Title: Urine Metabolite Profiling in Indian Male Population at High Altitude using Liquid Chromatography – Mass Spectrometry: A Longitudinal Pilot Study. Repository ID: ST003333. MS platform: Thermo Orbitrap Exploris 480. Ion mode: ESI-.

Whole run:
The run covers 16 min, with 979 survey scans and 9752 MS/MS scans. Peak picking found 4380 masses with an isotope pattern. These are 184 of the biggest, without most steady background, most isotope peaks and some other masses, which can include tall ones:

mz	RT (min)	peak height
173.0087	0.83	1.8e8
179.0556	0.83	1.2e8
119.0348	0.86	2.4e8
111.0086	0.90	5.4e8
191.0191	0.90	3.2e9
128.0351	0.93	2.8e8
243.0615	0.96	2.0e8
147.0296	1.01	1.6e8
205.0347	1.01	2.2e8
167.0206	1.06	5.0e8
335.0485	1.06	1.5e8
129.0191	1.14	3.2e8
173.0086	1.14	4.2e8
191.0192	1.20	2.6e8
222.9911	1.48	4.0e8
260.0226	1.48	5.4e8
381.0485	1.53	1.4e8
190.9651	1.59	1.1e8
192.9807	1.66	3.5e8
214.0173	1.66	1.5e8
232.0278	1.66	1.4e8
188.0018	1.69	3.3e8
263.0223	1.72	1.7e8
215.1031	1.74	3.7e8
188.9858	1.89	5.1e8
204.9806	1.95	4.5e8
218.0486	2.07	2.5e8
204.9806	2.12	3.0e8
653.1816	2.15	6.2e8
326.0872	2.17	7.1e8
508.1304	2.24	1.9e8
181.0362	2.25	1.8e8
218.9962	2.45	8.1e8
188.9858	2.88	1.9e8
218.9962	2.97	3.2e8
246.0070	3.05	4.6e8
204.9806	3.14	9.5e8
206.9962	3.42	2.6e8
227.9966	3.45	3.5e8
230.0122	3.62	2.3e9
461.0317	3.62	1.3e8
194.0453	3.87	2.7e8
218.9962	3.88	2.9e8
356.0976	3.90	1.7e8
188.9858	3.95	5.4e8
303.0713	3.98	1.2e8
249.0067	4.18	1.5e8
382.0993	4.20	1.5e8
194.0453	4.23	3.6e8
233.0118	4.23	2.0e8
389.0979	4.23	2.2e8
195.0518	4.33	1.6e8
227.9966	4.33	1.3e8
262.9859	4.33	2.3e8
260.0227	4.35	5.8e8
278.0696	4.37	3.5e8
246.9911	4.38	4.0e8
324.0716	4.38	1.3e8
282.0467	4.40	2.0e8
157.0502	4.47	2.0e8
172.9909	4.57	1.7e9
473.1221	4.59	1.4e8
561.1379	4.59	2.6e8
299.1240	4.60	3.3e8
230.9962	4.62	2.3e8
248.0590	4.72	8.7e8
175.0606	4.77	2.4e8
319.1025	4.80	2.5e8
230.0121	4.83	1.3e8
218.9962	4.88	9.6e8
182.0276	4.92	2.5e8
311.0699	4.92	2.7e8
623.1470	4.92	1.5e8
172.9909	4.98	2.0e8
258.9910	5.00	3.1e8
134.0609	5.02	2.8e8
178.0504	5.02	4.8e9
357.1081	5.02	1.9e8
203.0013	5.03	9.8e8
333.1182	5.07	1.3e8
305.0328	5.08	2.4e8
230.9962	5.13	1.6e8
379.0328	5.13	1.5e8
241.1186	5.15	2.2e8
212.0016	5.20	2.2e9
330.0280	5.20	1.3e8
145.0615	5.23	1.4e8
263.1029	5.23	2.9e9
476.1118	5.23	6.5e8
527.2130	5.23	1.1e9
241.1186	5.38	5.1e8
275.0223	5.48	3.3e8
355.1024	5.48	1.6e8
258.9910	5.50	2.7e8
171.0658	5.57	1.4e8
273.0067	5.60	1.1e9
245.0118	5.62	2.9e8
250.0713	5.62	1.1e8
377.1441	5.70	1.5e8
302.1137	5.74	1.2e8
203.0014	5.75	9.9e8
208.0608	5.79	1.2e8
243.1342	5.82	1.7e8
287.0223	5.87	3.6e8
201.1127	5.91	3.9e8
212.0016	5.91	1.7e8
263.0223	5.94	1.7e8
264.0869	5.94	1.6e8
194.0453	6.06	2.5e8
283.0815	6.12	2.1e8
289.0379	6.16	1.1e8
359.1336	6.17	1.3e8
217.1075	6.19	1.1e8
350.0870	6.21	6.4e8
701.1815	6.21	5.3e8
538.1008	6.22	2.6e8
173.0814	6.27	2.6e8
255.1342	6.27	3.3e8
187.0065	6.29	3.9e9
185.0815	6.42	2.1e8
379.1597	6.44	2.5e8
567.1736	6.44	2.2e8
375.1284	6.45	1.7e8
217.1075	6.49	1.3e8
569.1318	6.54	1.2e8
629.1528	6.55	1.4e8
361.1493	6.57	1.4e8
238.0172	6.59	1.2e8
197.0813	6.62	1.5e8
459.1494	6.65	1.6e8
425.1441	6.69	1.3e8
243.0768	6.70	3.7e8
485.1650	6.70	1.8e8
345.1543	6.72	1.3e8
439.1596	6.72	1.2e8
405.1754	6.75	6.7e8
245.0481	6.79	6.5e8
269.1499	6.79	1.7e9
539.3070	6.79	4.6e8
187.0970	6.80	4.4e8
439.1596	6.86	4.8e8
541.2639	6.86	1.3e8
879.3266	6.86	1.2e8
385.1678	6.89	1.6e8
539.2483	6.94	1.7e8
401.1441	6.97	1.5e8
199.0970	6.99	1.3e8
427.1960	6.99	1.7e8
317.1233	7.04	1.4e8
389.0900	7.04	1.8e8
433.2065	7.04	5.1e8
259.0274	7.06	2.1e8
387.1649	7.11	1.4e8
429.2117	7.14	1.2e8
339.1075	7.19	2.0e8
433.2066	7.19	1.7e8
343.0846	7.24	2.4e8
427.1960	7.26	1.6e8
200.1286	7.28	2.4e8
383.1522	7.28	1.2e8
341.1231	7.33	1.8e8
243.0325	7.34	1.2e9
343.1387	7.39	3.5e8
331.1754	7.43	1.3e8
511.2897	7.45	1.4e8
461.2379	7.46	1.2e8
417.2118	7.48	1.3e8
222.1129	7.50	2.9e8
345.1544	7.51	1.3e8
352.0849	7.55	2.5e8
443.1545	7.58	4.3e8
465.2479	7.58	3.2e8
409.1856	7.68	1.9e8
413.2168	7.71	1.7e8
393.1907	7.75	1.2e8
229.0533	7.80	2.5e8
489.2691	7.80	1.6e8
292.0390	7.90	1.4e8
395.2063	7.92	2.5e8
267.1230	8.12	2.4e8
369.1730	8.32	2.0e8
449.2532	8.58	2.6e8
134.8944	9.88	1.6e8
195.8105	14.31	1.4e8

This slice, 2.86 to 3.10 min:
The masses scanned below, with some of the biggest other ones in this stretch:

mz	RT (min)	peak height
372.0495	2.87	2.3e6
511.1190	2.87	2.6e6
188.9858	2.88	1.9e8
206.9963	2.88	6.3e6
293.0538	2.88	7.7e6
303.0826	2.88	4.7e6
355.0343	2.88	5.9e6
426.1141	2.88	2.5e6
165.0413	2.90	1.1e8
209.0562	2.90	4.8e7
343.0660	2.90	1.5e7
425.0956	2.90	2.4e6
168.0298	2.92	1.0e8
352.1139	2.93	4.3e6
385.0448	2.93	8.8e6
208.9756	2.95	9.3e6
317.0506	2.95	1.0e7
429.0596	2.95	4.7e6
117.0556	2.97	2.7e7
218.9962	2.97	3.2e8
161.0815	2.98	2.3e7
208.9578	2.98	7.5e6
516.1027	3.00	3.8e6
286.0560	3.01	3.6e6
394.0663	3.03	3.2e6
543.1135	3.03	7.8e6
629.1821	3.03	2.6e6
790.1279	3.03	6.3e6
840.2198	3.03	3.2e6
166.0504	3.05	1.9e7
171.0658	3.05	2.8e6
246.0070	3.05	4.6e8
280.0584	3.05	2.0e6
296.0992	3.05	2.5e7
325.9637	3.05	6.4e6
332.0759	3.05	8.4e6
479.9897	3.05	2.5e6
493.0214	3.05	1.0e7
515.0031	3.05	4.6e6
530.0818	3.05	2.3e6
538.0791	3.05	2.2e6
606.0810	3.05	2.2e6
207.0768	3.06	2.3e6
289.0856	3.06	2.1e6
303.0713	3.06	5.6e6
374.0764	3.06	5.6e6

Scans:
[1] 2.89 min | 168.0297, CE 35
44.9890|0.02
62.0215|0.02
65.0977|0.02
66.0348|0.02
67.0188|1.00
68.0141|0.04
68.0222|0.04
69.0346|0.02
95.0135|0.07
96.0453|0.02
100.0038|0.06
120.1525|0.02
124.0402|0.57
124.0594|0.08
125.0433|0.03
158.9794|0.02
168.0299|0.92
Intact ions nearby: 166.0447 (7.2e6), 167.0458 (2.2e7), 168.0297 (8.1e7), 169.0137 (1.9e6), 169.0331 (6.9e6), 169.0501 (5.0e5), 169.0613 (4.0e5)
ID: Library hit: N-(2-furoyl)glycine; C7H7NO4; [M-H]-; O=C(O)CNC(=O)c1ccco1. Compound class: Carboxylic acids and derivatives.
Peaks:
  168.0299 = C7H6NO4- precursor
  124.0402 = C6H6NO2- (loss of CO2)
  100.0038 = C3H2NO3- (loss of C4H4O)
  96.0453 = C5H6NO- (loss of C2O3)
  95.0135 = C5H3O2- from *C(=O)c1ccco1
  69.0346 = C4H5O- (loss of C3HNO3)
  68.0141 = C3H2NO-
  67.0188 = C4H3O- from *c1ccco1

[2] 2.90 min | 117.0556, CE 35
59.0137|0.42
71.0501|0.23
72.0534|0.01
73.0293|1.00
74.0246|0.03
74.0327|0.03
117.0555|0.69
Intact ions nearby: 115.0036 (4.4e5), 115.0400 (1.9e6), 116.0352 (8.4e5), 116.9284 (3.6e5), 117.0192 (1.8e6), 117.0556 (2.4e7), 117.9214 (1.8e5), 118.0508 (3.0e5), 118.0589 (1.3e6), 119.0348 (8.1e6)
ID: Ion formula C5H9O3-; adduct and structure open. (p = 1.00).
Peaks:
  117.0555 = C5H9O3- precursor
  73.0293 = C3H5O2- (loss of C2H4O)
  71.0501 = C4H7O- (loss of CH2O2)
  59.0137 = C2H3O2- (loss of C3H6O)

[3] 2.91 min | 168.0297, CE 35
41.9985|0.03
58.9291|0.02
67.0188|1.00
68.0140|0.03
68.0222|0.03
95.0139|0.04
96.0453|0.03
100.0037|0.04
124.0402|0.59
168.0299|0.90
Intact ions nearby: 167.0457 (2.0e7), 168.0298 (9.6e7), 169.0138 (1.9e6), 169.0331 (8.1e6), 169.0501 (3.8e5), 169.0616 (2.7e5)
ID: [M-H]-, C7H7NO4, O=C(O)CNC(=O)c1ccco1, N-(2-furoyl)glycine [level 2].
Peaks:
  168.0299 = C7H6NO4- precursor
  124.0402 = C6H6NO2- (loss of CO2)
  100.0037 = C3H2NO3- (loss of C4H4O)
  96.0453 = C5H6NO- (loss of C2O3)
  95.0139 = C5H3O2- from *C(=O)c1ccco1
  68.0140 = C3H2NO-
  67.0188 = C4H3O- from *c1ccco1

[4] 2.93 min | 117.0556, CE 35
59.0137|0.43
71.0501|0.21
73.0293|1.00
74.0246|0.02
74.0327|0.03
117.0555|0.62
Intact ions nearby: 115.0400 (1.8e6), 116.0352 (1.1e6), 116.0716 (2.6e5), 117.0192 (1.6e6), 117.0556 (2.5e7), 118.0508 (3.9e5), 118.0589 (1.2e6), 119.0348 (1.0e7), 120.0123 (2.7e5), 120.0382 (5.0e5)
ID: Ion formula C5H9O3-; adduct and structure open. (p = 1.00).
Peaks:
  117.0555 = C5H9O3- precursor
  73.0293 = C3H5O2- (loss of C2H4O)
  71.0501 = C4H7O- (loss of CH2O2)
  59.0137 = C2H3O2- (loss of C3H6O)

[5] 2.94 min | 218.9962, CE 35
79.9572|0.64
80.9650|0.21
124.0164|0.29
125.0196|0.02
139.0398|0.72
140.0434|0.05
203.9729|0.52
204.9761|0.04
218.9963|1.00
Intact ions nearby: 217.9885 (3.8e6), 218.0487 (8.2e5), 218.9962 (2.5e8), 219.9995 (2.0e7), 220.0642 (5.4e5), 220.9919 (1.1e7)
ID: Likely formula C7H8O6S ([M-H]-, ion C7H7O6S-). (p = 1.00). Class: Organic sulfuric acids and derivatives.
Ranked candidates for C7H8O6S [M-H]-:
  COc1cc(OS(=O)(=O)O)ccc1O (in silico): 0.13
  (4-hydroxy-2-methoxyphenyl) hydrogen sulfate, COc1cc(O)ccc1OS(=O)(=O)O: 0.09
  2-methylpyrogallol sulfate, COc1c(O)cccc1OS(=O)(=O)O: 0.06
  not listed: 0.72
Peaks:
  218.9963 = C7H7O6S- precursor
  203.9729 = C6H4O6S-•
  139.0398 = C7H7O3- (loss of SO3)
  124.0164 = C6H4O3-•
  80.9650 = HO3S-

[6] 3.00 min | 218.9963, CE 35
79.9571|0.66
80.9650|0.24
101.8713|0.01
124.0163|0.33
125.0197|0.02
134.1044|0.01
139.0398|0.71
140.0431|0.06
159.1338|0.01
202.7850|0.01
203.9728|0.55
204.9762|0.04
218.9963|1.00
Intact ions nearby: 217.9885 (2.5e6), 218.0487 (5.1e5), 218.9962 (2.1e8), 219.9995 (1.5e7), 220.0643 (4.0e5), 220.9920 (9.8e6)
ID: Likely formula C7H8O6S ([M-H]-, ion C7H7O6S-). (p = 1.00). Class: Organic sulfuric acids and derivatives.
Ranked candidates for C7H8O6S [M-H]-:
  COc1cc(OS(=O)(=O)O)ccc1O (in silico): 0.13
  (4-hydroxy-2-methoxyphenyl) hydrogen sulfate, COc1cc(O)ccc1OS(=O)(=O)O: 0.09
  2-methylpyrogallol sulfate, COc1c(O)cccc1OS(=O)(=O)O: 0.06
  not listed: 0.72
Peaks:
  218.9963 = C7H7O6S- precursor
  203.9728 = C6H4O6S-•
  139.0398 = C7H7O3- (loss of SO3)
  124.0163 = C6H4O3-•
  80.9650 = HO3S-

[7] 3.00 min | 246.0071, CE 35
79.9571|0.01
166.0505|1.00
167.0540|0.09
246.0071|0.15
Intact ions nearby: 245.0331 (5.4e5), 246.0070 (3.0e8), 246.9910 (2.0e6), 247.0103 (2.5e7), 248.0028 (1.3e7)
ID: Likely formula C8H9NO6S ([M-H]-, ion C8H8NO6S-). (p = 1.00). Class: Organic sulfuric acids and derivatives.
Peaks:
  246.0071 = C8H8NO6S- precursor
  166.0505 = C8H8NO3- (loss of SO3)

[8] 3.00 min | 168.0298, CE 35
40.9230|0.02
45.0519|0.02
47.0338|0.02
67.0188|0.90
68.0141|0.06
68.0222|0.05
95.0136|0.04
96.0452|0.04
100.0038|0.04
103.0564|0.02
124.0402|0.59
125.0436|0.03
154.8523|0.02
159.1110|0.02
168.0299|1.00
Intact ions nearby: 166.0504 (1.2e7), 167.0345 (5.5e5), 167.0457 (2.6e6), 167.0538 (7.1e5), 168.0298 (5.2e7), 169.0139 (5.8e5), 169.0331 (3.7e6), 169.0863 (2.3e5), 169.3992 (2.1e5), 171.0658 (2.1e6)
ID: Level 2: N-(2-furoyl)glycine | C7H7NO4 | [M-H]- | O=C(O)CNC(=O)c1ccco1. Compound class: Carboxylic acids and derivatives.
Peaks:
  168.0299 = C7H6NO4- precursor
  124.0402 = C6H6NO2- (loss of CO2)
  100.0038 = C3H2NO3- (loss of C4H4O)
  96.0452 = C5H6NO- (loss of C2O3)
  95.0136 = C5H3O2- from *C(=O)c1ccco1
  68.0141 = C3H2NO-
  67.0188 = C4H3O- from *c1ccco1

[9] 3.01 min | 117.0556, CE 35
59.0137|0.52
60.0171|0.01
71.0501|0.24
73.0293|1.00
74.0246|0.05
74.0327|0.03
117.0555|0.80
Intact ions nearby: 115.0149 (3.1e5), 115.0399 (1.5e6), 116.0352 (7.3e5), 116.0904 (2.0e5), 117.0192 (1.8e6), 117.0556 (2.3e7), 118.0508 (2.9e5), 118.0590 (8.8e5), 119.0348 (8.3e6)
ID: Ion formula C5H9O3-; adduct and structure open. (p = 1.00).
Peaks:
  117.0555 = C5H9O3- precursor
  73.0293 = C3H5O2- (loss of C2H4O)
  71.0501 = C4H7O- (loss of CH2O2)
  59.0137 = C2H3O2- (loss of C3H6O)

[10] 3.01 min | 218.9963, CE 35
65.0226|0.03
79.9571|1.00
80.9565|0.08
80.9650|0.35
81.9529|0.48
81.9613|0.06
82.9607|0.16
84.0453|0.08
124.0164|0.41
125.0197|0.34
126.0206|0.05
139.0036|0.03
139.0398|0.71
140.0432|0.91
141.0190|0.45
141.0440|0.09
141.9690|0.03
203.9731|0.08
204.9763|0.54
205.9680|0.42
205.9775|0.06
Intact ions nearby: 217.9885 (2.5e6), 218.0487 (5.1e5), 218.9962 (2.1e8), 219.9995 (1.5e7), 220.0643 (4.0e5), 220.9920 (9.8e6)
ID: Likely formula C7H8O6S ([M-H]-, ion C7H7O6S-). (p = 0.99). Class: Organic sulfuric acids and derivatives.
Ranked candidates for C7H8O6S [M-H]-:
  (4-hydroxy-2-methoxyphenyl) hydrogen sulfate, COc1cc(O)ccc1OS(=O)(=O)O: 0.13
  COc1cc(OS(=O)(=O)O)ccc1O (in silico): 0.08
  2-methylpyrogallol sulfate, COc1c(O)cccc1OS(=O)(=O)O: 0.05
  Methylpyrogallol sulfate 2, COc1cccc(OS(=O)(=O)O)c1O: 0.04
  not listed: 0.70
Peaks:
  141.0190 = C6H5O4- (loss of CH2O2S)
  139.0398 = C7H7O3- (loss of SO3)
  124.0164 = C6H4O3-•
  80.9650 = HO3S-

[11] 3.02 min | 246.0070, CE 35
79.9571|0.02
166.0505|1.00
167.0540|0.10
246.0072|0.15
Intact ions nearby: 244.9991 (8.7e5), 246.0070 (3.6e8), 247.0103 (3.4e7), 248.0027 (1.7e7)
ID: Likely formula C8H9NO6S ([M-H]-, ion C8H8NO6S-). (p = 1.00). Class: Organic sulfuric acids and derivatives.
Peaks:
  246.0072 = C8H8NO6S- precursor
  166.0505 = C8H8NO3- (loss of SO3)

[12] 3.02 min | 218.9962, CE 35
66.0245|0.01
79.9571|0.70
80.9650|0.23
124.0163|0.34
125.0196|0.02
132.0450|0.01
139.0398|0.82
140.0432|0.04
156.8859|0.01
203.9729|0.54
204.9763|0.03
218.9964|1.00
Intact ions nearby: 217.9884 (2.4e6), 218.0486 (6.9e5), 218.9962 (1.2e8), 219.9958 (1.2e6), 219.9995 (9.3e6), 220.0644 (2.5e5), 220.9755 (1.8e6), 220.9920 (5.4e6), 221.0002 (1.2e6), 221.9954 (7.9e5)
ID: Likely formula C7H8O6S ([M-H]-, ion C7H7O6S-). (p = 1.00). Class: Organic sulfuric acids and derivatives.
Ranked candidates for C7H8O6S [M-H]-:
  COc1cc(OS(=O)(=O)O)ccc1O (in silico): 0.13
  (4-hydroxy-2-methoxyphenyl) hydrogen sulfate, COc1cc(O)ccc1OS(=O)(=O)O: 0.09
  2-methylpyrogallol sulfate, COc1c(O)cccc1OS(=O)(=O)O: 0.06
  not listed: 0.72
Peaks:
  218.9964 = C7H7O6S- precursor
  203.9729 = C6H4O6S-•
  139.0398 = C7H7O3- (loss of SO3)
  124.0163 = C6H4O3-•
  80.9650 = HO3S-

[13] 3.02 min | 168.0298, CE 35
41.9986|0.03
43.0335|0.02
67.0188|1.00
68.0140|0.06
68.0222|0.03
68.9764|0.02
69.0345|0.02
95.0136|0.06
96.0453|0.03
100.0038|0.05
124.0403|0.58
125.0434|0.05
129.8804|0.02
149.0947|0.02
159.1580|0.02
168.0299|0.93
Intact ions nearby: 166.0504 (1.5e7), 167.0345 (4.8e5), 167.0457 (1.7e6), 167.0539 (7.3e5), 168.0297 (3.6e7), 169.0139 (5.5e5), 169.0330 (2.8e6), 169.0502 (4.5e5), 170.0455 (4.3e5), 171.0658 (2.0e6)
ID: Neutral formula C7H7NO4 ([M-H]-); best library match N-(2-furoyl)glycine, SMILES O=C(O)CNC(=O)c1ccco1.
Peaks:
  168.0299 = C7H6NO4- precursor
  124.0403 = C6H6NO2- (loss of CO2)
  100.0038 = C3H2NO3- (loss of C4H4O)
  96.0453 = C5H6NO- (loss of C2O3)
  95.0136 = C5H3O2- from *C(=O)c1ccco1
  69.0345 = C4H5O- (loss of C3HNO3)
  68.0140 = C3H2NO-
  67.0188 = C4H3O- from *c1ccco1

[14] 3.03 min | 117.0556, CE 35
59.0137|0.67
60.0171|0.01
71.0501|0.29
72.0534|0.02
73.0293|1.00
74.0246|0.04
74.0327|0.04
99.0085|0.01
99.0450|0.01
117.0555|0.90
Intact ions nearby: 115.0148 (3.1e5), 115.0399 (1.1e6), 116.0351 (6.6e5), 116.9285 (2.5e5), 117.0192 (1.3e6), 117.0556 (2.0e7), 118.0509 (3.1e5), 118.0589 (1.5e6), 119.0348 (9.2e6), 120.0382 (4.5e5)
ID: Ion formula C5H9O3-; adduct and structure open. (p = 1.00).
Peaks:
  117.0555 = C5H9O3- precursor
  73.0293 = C3H5O2- (loss of C2H4O)
  71.0501 = C4H7O- (loss of CH2O2)
  59.0137 = C2H3O2- (loss of C3H6O)

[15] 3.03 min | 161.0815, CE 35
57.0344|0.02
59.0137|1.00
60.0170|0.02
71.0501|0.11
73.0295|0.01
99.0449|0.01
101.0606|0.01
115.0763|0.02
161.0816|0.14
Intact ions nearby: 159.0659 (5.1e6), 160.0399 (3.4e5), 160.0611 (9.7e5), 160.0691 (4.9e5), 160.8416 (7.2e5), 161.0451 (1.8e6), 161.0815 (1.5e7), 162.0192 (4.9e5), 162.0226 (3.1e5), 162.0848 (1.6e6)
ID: Likely formula C7H14O4 ([M-H]-, ion C7H13O4-). (p = 0.94).
Ranked candidates for C7H14O4 [M-H]-:
  3,5-dihydroxy-3-methylhexanoic acid, CC(O)CC(C)(O)CC(=O)O: 0.48
  3,5-dihydroxy-4-methylhexanoic acid, CC(O)C(C)C(O)CC(=O)O: 0.06
  3,6-dihydroxyheptanoic acid, CC(O)CCC(O)CC(=O)O (in silico): 0.03
  not listed: 0.43
Peaks:
  161.0816 = C7H13O4- precursor
  71.0501 = C4H7O- (loss of C3H6O3)
  59.0137 = C2H3O2-

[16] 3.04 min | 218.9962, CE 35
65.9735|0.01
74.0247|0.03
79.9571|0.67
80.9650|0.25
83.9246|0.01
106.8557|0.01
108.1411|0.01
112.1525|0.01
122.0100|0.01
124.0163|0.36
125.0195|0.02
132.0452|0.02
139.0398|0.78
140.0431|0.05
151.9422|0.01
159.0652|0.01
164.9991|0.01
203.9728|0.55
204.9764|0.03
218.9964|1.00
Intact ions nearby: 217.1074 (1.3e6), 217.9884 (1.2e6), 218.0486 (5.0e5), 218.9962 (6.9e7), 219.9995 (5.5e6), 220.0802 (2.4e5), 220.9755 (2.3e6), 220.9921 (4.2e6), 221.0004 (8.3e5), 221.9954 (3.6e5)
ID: Likely formula C7H8O6S ([M-H]-, ion C7H7O6S-). (p = 1.00). Class: Organic sulfuric acids and derivatives.
Ranked candidates for C7H8O6S [M-H]-:
  COc1cc(OS(=O)(=O)O)ccc1O (in silico): 0.13
  (4-hydroxy-2-methoxyphenyl) hydrogen sulfate, COc1cc(O)ccc1OS(=O)(=O)O: 0.09
  2-methylpyrogallol sulfate, COc1c(O)cccc1OS(=O)(=O)O: 0.06
  not listed: 0.72
Peaks:
  218.9964 = C7H7O6S- precursor
  203.9728 = C6H4O6S-•
  139.0398 = C7H7O3- (loss of SO3)
  124.0163 = C6H4O3-•
  80.9650 = HO3S-

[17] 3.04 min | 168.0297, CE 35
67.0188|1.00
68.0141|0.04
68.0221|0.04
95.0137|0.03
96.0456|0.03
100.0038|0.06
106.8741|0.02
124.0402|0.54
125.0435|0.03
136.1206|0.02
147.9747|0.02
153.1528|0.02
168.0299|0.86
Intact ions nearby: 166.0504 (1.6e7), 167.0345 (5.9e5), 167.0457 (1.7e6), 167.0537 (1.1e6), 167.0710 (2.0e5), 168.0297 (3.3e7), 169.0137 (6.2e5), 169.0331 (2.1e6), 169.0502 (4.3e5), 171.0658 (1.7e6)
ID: [M-H]- of N-(2-furoyl)glycine (C7H7NO4); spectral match. O=C(O)CNC(=O)c1ccco1.
Peaks:
  168.0299 = C7H6NO4- precursor
  124.0402 = C6H6NO2- (loss of CO2)
  100.0038 = C3H2NO3- (loss of C4H4O)
  96.0456 = C5H6NO- (loss of C2O3)
  95.0137 = C5H3O2- from *C(=O)c1ccco1
  68.0141 = C3H2NO-
  67.0188 = C4H3O- from *c1ccco1

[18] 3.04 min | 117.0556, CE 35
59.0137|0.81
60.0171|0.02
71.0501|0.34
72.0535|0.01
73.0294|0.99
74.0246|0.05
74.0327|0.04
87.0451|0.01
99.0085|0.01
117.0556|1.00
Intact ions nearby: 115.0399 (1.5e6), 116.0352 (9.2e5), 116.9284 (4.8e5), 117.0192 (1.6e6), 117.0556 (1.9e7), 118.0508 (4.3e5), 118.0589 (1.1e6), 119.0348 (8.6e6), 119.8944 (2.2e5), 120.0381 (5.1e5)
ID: Ion formula C5H9O3-; adduct and structure open. (p = 1.00).
Peaks:
  117.0556 = C5H9O3- precursor
  73.0294 = C3H5O2- (loss of C2H4O)
  71.0501 = C4H7O- (loss of CH2O2)
  59.0137 = C2H3O2- (loss of C3H6O)

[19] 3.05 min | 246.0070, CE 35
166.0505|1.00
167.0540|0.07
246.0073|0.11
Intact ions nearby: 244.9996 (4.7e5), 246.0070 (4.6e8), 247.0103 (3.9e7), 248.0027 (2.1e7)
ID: Likely formula C8H9NO6S ([M-H]-, ion C8H8NO6S-). (p = 1.00). Class: Organic sulfuric acids and derivatives.
Peaks:
  246.0073 = C8H8NO6S- precursor
  166.0505 = C8H8NO3- (loss of SO3)

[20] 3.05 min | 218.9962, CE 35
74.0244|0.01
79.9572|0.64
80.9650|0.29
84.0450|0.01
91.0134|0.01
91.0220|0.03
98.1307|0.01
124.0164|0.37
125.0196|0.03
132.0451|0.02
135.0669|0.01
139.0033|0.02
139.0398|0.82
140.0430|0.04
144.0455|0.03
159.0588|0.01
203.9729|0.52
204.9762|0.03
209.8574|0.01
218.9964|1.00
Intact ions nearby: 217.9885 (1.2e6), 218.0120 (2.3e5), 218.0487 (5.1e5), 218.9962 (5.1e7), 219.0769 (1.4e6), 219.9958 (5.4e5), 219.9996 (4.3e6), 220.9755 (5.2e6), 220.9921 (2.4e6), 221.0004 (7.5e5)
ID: Likely formula C7H8O6S ([M-H]-, ion C7H7O6S-). (p = 1.00). Class: Organic sulfuric acids and derivatives.
Ranked candidates for C7H8O6S [M-H]-:
  COc1cc(OS(=O)(=O)O)ccc1O (in silico): 0.13
  (4-hydroxy-2-methoxyphenyl) hydrogen sulfate, COc1cc(O)ccc1OS(=O)(=O)O: 0.09
  2-methylpyrogallol sulfate, COc1c(O)cccc1OS(=O)(=O)O: 0.06
  not listed: 0.72
Peaks:
  218.9964 = C7H7O6S- precursor
  203.9729 = C6H4O6S-•
  139.0398 = C7H7O3- (loss of SO3)
  124.0164 = C6H4O3-•
  80.9650 = HO3S-

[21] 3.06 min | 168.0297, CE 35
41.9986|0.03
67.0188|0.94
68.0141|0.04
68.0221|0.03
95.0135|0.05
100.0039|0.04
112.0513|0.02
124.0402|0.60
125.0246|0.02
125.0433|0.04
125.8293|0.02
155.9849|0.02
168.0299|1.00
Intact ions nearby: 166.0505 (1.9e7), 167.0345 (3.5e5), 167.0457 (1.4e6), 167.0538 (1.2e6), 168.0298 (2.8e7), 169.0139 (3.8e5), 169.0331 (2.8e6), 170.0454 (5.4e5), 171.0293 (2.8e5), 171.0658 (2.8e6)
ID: N-(2-furoyl)glycine, C7H7NO4, [M-H]-, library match (level 2). SMILES C(NC(=O)c1ccco1)C(=O)O. Compound class: Carboxylic acids and derivatives.
Peaks:
  168.0299 = C7H6NO4- precursor
  124.0402 = C6H6NO2- (loss of CO2)
  100.0039 = C3H2NO3- (loss of C4H4O)
  95.0135 = C5H3O2- from *C(=O)c1ccco1
  68.0141 = C3H2NO-
  67.0188 = C4H3O- from *c1ccco1

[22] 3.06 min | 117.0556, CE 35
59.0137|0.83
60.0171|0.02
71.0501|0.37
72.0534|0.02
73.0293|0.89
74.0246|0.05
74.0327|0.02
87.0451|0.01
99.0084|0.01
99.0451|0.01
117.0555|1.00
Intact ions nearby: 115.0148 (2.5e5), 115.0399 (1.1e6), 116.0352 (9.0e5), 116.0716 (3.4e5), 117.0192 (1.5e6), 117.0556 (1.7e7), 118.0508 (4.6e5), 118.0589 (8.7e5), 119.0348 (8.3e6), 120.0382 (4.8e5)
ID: Ion formula C5H9O3-; adduct and structure open. (p = 1.00). Class: Fatty Acyls.
Peaks:
  117.0555 = C5H9O3- precursor
  73.0293 = C3H5O2- (loss of C2H4O)
  71.0501 = C4H7O- (loss of CH2O2)
  59.0137 = C2H3O2- (loss of C3H6O)

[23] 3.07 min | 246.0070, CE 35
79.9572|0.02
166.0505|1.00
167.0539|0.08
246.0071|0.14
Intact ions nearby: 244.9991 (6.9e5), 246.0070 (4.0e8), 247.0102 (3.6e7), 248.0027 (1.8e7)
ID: Likely formula C8H9NO6S ([M-H]-, ion C8H8NO6S-). (p = 1.00).
Peaks:
  246.0071 = C8H8NO6S- precursor
  166.0505 = C8H8NO3- (loss of SO3)

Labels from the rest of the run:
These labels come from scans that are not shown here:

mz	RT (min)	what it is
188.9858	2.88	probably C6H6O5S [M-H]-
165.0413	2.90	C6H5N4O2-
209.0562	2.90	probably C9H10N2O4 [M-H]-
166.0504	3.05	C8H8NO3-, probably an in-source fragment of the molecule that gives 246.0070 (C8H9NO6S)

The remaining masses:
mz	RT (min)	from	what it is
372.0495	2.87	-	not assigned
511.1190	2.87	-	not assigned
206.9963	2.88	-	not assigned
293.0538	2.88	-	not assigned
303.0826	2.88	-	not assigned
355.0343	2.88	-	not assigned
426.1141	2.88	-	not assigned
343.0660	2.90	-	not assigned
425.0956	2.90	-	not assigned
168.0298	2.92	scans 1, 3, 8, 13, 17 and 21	putatively N-(2-furoyl)glycine, C7H7NO4 [M-H]-
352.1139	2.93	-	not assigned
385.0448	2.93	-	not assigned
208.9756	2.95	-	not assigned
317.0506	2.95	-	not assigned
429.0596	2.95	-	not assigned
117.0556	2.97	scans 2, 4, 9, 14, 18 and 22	C5H9O3-
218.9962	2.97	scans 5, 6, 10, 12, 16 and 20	probably C7H8O6S [M-H]-
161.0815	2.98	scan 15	probably C7H14O4 [M-H]-
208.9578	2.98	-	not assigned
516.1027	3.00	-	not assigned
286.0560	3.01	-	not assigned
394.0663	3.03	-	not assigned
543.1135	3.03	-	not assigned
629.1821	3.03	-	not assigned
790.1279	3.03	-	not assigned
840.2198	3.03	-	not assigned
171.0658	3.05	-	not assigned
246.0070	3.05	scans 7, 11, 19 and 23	probably C8H9NO6S [M-H]-
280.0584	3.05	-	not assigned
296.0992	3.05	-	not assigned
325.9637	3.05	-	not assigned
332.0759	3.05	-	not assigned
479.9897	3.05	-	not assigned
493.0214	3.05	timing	probably [2M-H]- of the molecule that gives 246.0070 (C8H9NO6S)
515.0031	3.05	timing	probably [2M+Na-2H]- of the molecule that gives 246.0070 (C8H9NO6S)
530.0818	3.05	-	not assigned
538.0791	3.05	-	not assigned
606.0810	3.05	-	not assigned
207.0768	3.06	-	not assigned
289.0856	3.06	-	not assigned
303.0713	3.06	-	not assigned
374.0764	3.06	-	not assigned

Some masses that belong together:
- At 3.05 min, 4 masses probably come from one molecule, C8H9NO6S: 246.0070 [M-H]-, 493.0214 [2M-H]-, 515.0031 [2M+Na-2H]- and 166.0504 fragment.